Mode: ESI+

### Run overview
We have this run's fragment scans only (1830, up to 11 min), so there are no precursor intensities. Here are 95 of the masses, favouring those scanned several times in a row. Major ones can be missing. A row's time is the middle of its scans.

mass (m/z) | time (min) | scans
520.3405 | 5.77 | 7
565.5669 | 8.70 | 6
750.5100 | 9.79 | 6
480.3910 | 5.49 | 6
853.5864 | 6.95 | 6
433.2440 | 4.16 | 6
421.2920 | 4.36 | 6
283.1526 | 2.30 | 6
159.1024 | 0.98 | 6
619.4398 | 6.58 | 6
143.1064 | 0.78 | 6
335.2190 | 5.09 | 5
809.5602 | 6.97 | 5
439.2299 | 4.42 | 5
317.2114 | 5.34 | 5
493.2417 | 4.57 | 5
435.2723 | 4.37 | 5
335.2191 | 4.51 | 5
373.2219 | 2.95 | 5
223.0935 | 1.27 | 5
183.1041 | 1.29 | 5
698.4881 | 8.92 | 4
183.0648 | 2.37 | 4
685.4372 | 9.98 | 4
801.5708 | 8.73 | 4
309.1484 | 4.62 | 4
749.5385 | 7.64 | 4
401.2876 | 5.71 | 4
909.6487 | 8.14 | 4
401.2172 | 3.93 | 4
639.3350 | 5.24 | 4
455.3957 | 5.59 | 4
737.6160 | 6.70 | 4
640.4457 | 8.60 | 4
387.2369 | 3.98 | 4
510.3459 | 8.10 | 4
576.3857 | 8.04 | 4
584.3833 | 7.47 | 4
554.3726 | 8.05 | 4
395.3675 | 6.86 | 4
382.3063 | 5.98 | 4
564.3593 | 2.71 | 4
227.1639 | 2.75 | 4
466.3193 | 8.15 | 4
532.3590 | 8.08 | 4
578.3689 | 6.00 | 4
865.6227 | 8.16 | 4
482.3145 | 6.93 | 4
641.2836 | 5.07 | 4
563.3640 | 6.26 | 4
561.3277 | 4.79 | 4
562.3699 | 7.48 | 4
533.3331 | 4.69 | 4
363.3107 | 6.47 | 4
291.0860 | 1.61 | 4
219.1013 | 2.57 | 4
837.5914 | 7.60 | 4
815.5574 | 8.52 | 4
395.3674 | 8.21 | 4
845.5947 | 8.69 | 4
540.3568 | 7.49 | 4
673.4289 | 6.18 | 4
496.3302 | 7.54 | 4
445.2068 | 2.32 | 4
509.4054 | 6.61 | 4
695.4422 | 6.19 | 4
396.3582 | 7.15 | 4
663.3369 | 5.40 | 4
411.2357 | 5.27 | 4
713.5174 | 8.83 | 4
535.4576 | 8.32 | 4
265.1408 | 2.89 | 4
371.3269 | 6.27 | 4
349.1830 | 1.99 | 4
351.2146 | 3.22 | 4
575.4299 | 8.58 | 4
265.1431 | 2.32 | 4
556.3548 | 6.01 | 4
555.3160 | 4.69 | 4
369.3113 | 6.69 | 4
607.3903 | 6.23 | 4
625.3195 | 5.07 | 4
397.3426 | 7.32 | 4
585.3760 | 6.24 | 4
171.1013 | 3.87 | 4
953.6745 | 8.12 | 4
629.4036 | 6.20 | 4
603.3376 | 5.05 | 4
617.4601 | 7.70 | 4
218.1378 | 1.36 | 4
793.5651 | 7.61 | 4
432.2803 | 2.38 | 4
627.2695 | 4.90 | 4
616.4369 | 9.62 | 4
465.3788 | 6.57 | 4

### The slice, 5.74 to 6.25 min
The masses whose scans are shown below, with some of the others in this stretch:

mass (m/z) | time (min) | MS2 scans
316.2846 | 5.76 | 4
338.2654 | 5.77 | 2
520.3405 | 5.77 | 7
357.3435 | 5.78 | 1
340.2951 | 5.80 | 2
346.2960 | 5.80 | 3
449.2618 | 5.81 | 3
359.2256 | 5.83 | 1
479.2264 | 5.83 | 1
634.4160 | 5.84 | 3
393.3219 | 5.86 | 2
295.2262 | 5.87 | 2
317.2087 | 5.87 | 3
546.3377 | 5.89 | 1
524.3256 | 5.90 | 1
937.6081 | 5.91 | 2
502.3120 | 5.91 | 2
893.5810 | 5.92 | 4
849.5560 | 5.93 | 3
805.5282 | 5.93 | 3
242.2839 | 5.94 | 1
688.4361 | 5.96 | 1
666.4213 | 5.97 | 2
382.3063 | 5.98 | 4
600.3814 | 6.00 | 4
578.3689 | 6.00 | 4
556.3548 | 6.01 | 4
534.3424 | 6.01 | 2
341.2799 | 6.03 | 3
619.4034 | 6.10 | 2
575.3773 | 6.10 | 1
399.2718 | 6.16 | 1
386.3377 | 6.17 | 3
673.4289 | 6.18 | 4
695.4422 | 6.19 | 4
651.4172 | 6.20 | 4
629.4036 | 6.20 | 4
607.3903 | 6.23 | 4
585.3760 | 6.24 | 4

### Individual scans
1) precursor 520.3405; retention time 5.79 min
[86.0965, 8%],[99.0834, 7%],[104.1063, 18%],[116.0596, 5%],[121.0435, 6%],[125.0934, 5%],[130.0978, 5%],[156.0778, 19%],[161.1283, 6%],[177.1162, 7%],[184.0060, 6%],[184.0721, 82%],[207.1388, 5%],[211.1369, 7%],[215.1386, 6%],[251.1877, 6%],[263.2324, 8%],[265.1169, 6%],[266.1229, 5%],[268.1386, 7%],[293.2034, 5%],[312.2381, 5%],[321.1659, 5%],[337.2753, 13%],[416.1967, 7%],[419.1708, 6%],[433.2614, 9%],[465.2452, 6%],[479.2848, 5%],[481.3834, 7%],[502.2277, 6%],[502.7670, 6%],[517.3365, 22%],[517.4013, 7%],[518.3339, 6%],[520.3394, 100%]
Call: [M+H]+ of LPC 18:2, C26H50NO7P (rule-based lipid annotation). Double-bond position and branching are not determined.
Peak formulas, by exact mass:
- 86.0965 = C5H12N+
- 104.1063 = C5H14NO+
- 156.0778 = C4H15NO3P+
- 184.0721 = C5H15NO4P+
- 337.2753 = C24H35N+•
- 520.3394 = precursor

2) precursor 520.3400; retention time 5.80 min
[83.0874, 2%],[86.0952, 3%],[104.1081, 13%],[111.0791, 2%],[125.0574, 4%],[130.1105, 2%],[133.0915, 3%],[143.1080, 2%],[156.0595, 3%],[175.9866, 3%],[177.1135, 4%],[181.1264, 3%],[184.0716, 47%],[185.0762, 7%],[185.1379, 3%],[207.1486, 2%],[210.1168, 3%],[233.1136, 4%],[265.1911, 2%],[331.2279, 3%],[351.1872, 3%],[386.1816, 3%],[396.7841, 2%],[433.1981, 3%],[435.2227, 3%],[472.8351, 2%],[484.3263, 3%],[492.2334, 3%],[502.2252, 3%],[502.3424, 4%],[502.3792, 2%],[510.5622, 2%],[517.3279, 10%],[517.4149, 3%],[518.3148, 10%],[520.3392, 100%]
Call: Fragments are those of a lysophosphatidylcholine. Mass fits LPC 18:2, C26H50NO7P, as [M+H]+. Double-bond position and branching are not determined.
Peak formulas, by exact mass:
- 265.1911 = C13H30O3P+
- 520.3392 = precursor

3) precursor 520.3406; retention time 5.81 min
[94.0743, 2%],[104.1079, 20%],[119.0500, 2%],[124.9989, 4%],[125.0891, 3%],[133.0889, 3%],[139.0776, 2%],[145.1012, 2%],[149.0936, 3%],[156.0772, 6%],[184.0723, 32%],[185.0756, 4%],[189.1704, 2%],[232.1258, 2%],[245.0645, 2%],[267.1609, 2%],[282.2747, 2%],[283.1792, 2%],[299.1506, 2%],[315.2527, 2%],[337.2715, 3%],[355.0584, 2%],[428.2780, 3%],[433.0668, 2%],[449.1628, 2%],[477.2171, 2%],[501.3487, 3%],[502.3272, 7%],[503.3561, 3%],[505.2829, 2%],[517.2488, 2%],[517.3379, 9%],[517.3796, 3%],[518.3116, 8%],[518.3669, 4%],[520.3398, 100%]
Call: Lipid: LPC 18:2 (C26H50NO7P, [M+H]+).
Peak formulas, by exact mass:
- 124.9989 = C2H6O4P+
- 145.1012 = C11H13+
- 156.0772 = C4H15NO3P+
- 184.0723 = C5H15NO4P+
- 315.2527 = C18H35O4+
- 428.2780 = C19H43NO7P+ (loss of C7H8)
- 502.3272 = C26H49NO6P+ (loss of H2O)
- 520.3398 = precursor

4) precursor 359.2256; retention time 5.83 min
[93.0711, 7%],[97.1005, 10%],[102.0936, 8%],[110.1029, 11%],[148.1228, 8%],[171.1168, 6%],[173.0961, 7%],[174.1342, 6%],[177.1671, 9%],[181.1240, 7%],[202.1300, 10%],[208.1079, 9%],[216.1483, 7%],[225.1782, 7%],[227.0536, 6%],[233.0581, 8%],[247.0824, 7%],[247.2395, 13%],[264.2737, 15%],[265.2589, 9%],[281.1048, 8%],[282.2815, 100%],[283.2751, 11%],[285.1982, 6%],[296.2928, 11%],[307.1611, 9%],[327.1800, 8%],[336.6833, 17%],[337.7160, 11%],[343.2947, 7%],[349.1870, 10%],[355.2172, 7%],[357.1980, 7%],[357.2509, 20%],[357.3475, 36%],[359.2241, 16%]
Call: Fragments with one fitting formula: 174.1342 C6H16N5O+, 171.1168 C13H15+, 97.1005 C7H13+.

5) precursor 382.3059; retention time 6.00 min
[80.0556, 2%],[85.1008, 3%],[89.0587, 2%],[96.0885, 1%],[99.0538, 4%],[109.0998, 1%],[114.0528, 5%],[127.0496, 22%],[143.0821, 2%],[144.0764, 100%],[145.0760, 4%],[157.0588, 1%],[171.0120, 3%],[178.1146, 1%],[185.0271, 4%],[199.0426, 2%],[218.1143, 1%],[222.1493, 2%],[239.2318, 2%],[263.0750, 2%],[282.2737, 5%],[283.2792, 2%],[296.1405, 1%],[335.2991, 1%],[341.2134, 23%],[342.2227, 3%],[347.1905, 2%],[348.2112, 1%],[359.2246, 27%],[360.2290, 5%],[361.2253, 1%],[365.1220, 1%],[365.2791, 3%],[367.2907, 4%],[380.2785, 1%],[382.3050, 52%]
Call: Best ion formula, uncertain: C21H40N3O3+. A better scan would help confirm this.
Peak formulas, by exact mass:
- 127.0496 = C5H7N2O2+
- 144.0764 = C5H10N3O2+
- 145.0760 = C9H9N2+
- 382.3050 = precursor

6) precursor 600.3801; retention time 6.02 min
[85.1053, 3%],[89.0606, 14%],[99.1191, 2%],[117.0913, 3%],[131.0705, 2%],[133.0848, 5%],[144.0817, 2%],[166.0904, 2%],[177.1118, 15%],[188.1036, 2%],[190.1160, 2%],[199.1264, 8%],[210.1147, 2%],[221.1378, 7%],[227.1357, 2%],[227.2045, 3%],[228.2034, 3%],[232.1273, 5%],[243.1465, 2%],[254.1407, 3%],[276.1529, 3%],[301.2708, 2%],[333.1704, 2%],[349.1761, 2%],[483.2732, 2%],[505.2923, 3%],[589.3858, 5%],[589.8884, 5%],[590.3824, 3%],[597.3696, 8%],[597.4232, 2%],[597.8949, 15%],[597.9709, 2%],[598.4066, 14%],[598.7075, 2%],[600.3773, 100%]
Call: Fragments with one fitting formula: 131.0705 C6H11O3+, 117.0913 C6H13O2+.

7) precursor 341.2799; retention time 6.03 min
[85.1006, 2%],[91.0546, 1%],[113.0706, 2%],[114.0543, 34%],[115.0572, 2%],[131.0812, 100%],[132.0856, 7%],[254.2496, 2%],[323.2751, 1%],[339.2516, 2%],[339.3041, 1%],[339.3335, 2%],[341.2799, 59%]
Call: Likely formula C19H36N2O3 ([M+H]+, ion C19H37N2O3+).
Peak formulas, by exact mass:
- 114.0543 = C5H8NO2+
- 131.0812 = C5H11N2O2+
- 341.2799 = precursor
Possible structures for C19H36N2O3 [M+H]+ (probability):
- CCCCCCCCCCCCCC(=O)NCCN1CCOC1=O (in silico): 16%
- other: 84%

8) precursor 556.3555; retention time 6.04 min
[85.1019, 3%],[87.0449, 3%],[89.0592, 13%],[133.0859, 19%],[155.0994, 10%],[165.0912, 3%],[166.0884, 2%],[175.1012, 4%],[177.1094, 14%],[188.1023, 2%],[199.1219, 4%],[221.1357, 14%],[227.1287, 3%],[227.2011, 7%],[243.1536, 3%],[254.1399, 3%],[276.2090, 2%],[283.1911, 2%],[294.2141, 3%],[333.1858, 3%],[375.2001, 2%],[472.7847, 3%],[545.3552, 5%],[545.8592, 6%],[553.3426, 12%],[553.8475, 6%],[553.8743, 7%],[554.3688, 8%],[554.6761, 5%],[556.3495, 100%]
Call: Fragments with one fitting formula: 165.0912 C10H13O2+, 133.0859 C6H13O3+, 89.0592 C4H9O2+.

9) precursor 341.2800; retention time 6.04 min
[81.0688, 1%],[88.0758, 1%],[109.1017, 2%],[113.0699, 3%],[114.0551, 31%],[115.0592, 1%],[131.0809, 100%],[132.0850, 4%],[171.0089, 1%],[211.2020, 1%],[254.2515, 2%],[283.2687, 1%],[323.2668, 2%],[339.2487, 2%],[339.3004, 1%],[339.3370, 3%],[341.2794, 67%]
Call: Likely formula C19H36N2O3 ([M+H]+, ion C19H37N2O3+).
Peak formulas, by exact mass:
- 114.0551 = C5H8NO2+
- 131.0809 = C5H11N2O2+
- 341.2794 = precursor
Possible structures for C19H36N2O3 [M+H]+ (probability):
- CCCCCCCCCCCCCC(=O)NCCN1CCOC1=O (in silico): 16%
- other: 84%

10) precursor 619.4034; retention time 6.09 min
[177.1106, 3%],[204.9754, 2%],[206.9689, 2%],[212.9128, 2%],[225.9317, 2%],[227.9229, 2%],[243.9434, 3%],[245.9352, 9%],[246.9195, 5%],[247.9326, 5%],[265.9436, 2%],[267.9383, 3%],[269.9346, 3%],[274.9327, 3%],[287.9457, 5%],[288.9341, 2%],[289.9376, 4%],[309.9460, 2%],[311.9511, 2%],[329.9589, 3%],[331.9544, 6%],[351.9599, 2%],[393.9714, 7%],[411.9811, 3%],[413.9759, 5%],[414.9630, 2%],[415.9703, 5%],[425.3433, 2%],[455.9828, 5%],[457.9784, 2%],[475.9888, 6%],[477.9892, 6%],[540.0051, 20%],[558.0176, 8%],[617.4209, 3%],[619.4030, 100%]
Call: Best ion formula, uncertain: C30H60NaO11+. A better scan would help confirm this.

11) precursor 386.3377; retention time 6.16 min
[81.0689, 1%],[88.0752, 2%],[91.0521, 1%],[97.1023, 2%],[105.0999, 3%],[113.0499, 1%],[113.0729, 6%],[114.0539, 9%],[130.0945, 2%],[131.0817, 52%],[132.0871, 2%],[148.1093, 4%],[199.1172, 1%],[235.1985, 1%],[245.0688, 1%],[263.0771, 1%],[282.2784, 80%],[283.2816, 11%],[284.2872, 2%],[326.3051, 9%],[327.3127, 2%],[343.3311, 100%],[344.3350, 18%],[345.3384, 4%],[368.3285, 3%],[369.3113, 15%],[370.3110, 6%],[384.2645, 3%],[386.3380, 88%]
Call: Likely formula C21H43N3O3 ([M+H]+, ion C21H44N3O3+).
Peak formulas, by exact mass:
- 114.0539 = C5H8NO2+
- 131.0817 = C5H11N2O2+
- 282.2784 = C18H36NO+
- 326.3051 = C20H40NO2+ (loss of CH4N2O)
- 343.3311 = C20H43N2O2+ (loss of HNCO)
- 369.3113 = C21H41N2O3+ (loss of NH3)
- 386.3380 = precursor
Possible structures for C21H43N3O3 [M+H]+ (probability):
- CCCCCCCCCCCCCCCC(=O)NCCN(CCO)C(N)=O (in silico): 21%
- other: 79%

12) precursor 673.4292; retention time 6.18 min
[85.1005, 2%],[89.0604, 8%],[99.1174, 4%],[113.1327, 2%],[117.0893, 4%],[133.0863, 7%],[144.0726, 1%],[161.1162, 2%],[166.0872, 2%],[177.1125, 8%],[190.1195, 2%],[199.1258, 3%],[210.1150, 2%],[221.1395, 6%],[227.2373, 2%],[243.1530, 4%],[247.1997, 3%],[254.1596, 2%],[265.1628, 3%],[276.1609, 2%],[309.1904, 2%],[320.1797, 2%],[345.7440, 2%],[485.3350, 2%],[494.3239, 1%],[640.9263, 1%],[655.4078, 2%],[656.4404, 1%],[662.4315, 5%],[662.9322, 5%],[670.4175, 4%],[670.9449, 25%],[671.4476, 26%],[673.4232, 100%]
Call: Fragments with one fitting formula: 133.0863 C6H13O3+, 113.1327 C8H17+, 85.1005 C6H13+.

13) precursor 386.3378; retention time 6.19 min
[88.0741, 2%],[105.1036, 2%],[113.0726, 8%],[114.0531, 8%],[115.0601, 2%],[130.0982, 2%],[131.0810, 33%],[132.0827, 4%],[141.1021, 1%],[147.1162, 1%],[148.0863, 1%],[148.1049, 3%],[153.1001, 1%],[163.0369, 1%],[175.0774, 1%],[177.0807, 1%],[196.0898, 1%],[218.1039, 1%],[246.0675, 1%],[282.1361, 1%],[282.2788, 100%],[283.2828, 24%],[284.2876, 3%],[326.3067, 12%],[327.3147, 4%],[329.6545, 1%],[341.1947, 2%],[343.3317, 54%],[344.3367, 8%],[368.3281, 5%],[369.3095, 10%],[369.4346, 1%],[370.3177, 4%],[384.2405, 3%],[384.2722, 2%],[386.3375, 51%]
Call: Likely formula C21H43N3O3 ([M+H]+, ion C21H44N3O3+).
Peak formulas, by exact mass:
- 131.0810 = C5H11N2O2+
- 282.2788 = C18H36NO+
- 343.3317 = C20H43N2O2+ (loss of HNCO)
- 368.3281 = C21H42N3O2+ (loss of H2O)
- 369.3095 = C21H41N2O3+ (loss of NH3)
- 386.3375 = precursor
Possible structures for C21H43N3O3 [M+H]+ (probability):
- CCCCCCCCCCCCCCCC(=O)NCCN(CCO)C(N)=O (in silico): 21%
- other: 79%

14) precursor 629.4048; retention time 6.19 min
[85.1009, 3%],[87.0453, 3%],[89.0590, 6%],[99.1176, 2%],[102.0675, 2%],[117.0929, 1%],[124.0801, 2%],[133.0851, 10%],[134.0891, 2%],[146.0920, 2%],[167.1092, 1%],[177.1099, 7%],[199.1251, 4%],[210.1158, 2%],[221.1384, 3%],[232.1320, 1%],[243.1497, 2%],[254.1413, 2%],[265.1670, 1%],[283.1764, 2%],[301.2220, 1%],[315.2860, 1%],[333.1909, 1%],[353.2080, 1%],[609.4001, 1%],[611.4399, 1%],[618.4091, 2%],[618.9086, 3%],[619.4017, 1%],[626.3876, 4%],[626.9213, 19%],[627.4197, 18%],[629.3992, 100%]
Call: Fragments with one fitting formula: 146.0920 C5H12N3O2+, 89.0590 C4H9O2+, 85.1009 C6H13+.

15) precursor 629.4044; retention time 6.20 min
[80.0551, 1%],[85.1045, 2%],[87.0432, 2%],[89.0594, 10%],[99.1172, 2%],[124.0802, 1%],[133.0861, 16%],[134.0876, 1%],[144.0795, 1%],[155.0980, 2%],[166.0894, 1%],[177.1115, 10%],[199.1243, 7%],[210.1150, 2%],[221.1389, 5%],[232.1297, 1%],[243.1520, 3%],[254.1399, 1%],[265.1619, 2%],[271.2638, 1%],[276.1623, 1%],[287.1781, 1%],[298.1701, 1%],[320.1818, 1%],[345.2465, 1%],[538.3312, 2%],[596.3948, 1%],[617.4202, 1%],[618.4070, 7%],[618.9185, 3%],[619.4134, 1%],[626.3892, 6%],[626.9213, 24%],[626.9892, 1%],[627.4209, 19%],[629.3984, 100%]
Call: Fragments with one fitting formula: 133.0861 C6H13O3+, 99.1172 C7H15+, 89.0594 C4H9O2+, 87.0432 C4H7O2+.

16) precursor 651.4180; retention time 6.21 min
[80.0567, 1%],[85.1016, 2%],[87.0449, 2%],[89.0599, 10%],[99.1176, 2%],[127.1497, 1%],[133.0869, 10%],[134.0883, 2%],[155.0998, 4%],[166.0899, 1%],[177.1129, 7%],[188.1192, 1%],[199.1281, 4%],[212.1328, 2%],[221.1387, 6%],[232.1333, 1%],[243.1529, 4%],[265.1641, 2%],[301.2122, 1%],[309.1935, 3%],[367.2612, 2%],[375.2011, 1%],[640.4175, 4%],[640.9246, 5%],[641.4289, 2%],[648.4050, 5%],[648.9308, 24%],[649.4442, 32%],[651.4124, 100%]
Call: Fragments with one fitting formula: 89.0599 C4H9O2+, 85.1016 C6H13+.

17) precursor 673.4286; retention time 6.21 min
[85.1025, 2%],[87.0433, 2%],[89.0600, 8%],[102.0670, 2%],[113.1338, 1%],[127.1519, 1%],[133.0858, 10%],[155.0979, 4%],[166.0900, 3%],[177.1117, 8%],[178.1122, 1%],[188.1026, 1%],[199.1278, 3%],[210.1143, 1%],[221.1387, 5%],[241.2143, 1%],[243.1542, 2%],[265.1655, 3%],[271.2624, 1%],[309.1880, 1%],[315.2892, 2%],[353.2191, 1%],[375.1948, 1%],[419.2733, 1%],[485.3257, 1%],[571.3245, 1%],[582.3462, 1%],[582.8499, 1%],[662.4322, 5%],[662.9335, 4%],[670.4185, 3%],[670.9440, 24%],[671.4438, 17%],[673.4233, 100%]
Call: Fragments with one fitting formula: 133.0858 C6H13O3+, 89.0600 C4H9O2+, 87.0433 C4H7O2+.

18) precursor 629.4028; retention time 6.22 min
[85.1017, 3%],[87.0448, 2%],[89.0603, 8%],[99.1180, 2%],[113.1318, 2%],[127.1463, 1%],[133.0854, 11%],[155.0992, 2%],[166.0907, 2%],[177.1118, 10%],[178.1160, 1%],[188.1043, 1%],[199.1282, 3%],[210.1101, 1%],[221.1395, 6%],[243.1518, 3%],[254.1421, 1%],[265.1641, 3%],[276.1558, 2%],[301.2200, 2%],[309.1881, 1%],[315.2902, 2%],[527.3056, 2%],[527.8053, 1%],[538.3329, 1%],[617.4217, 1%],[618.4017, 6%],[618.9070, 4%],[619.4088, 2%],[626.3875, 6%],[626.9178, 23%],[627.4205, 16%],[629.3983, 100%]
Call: Fragments with one fitting formula: 113.1318 C8H17+, 85.1017 C6H13+.

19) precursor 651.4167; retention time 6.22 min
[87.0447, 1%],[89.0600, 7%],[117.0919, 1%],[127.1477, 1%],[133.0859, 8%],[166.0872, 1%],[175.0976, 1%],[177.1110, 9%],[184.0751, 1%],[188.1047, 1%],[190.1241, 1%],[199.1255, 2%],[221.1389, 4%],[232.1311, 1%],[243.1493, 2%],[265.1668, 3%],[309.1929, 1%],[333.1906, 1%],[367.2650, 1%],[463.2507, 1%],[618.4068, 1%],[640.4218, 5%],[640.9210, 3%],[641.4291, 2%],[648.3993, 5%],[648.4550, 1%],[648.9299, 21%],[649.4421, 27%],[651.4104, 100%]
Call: Fragments with one fitting formula: 133.0859 C6H13O3+, 89.0600 C4H9O2+.

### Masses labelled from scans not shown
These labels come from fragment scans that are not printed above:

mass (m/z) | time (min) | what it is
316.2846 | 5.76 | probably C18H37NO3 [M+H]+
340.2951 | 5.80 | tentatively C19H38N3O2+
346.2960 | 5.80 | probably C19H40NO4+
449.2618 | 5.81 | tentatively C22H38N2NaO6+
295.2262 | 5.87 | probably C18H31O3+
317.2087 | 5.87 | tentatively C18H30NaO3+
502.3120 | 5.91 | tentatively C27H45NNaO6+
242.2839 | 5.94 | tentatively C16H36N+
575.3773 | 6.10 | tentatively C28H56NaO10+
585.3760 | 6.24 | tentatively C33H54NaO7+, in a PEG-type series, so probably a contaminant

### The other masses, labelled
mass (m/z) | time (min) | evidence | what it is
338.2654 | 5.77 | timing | probably [M+Na]+ of the molecule that gives 316.2846 (C18H37NO3)
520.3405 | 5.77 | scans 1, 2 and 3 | LPC 18:2, C26H50NO7P [M+H]+
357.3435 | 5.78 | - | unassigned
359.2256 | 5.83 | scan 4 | unassigned
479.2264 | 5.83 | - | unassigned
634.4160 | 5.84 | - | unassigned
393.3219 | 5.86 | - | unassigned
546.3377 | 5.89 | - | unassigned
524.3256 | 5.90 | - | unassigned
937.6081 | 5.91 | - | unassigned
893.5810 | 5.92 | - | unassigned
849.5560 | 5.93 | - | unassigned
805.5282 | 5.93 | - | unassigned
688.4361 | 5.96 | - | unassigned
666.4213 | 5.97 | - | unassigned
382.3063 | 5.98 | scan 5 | tentatively C21H40N3O3+
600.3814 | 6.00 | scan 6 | unassigned
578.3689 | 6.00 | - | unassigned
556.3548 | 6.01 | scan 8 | unassigned
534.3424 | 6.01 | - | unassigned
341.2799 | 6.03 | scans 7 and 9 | probably C19H36N2O3 [M+H]+
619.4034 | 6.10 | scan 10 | tentatively C30H60NaO11+
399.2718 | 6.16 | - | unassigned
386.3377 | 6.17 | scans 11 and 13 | probably C21H43N3O3 [M+H]+
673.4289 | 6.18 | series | likely an ethoxylated polymer, in a series with steps of C2H4O
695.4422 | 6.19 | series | likely an ethoxylated polymer, in a series with steps of C2H4O
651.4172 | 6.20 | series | likely an ethoxylated polymer, in a series with steps of C2H4O
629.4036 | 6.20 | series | likely an ethoxylated polymer, in a series with steps of C2H4O
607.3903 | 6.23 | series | likely an ethoxylated polymer, in a series with steps of C2H4O

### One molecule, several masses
- At 5.76 min, 2 masses probably come from one molecule, C18H37NO3: 316.2846 [M+H]+ and 338.2654 [M+Na]+.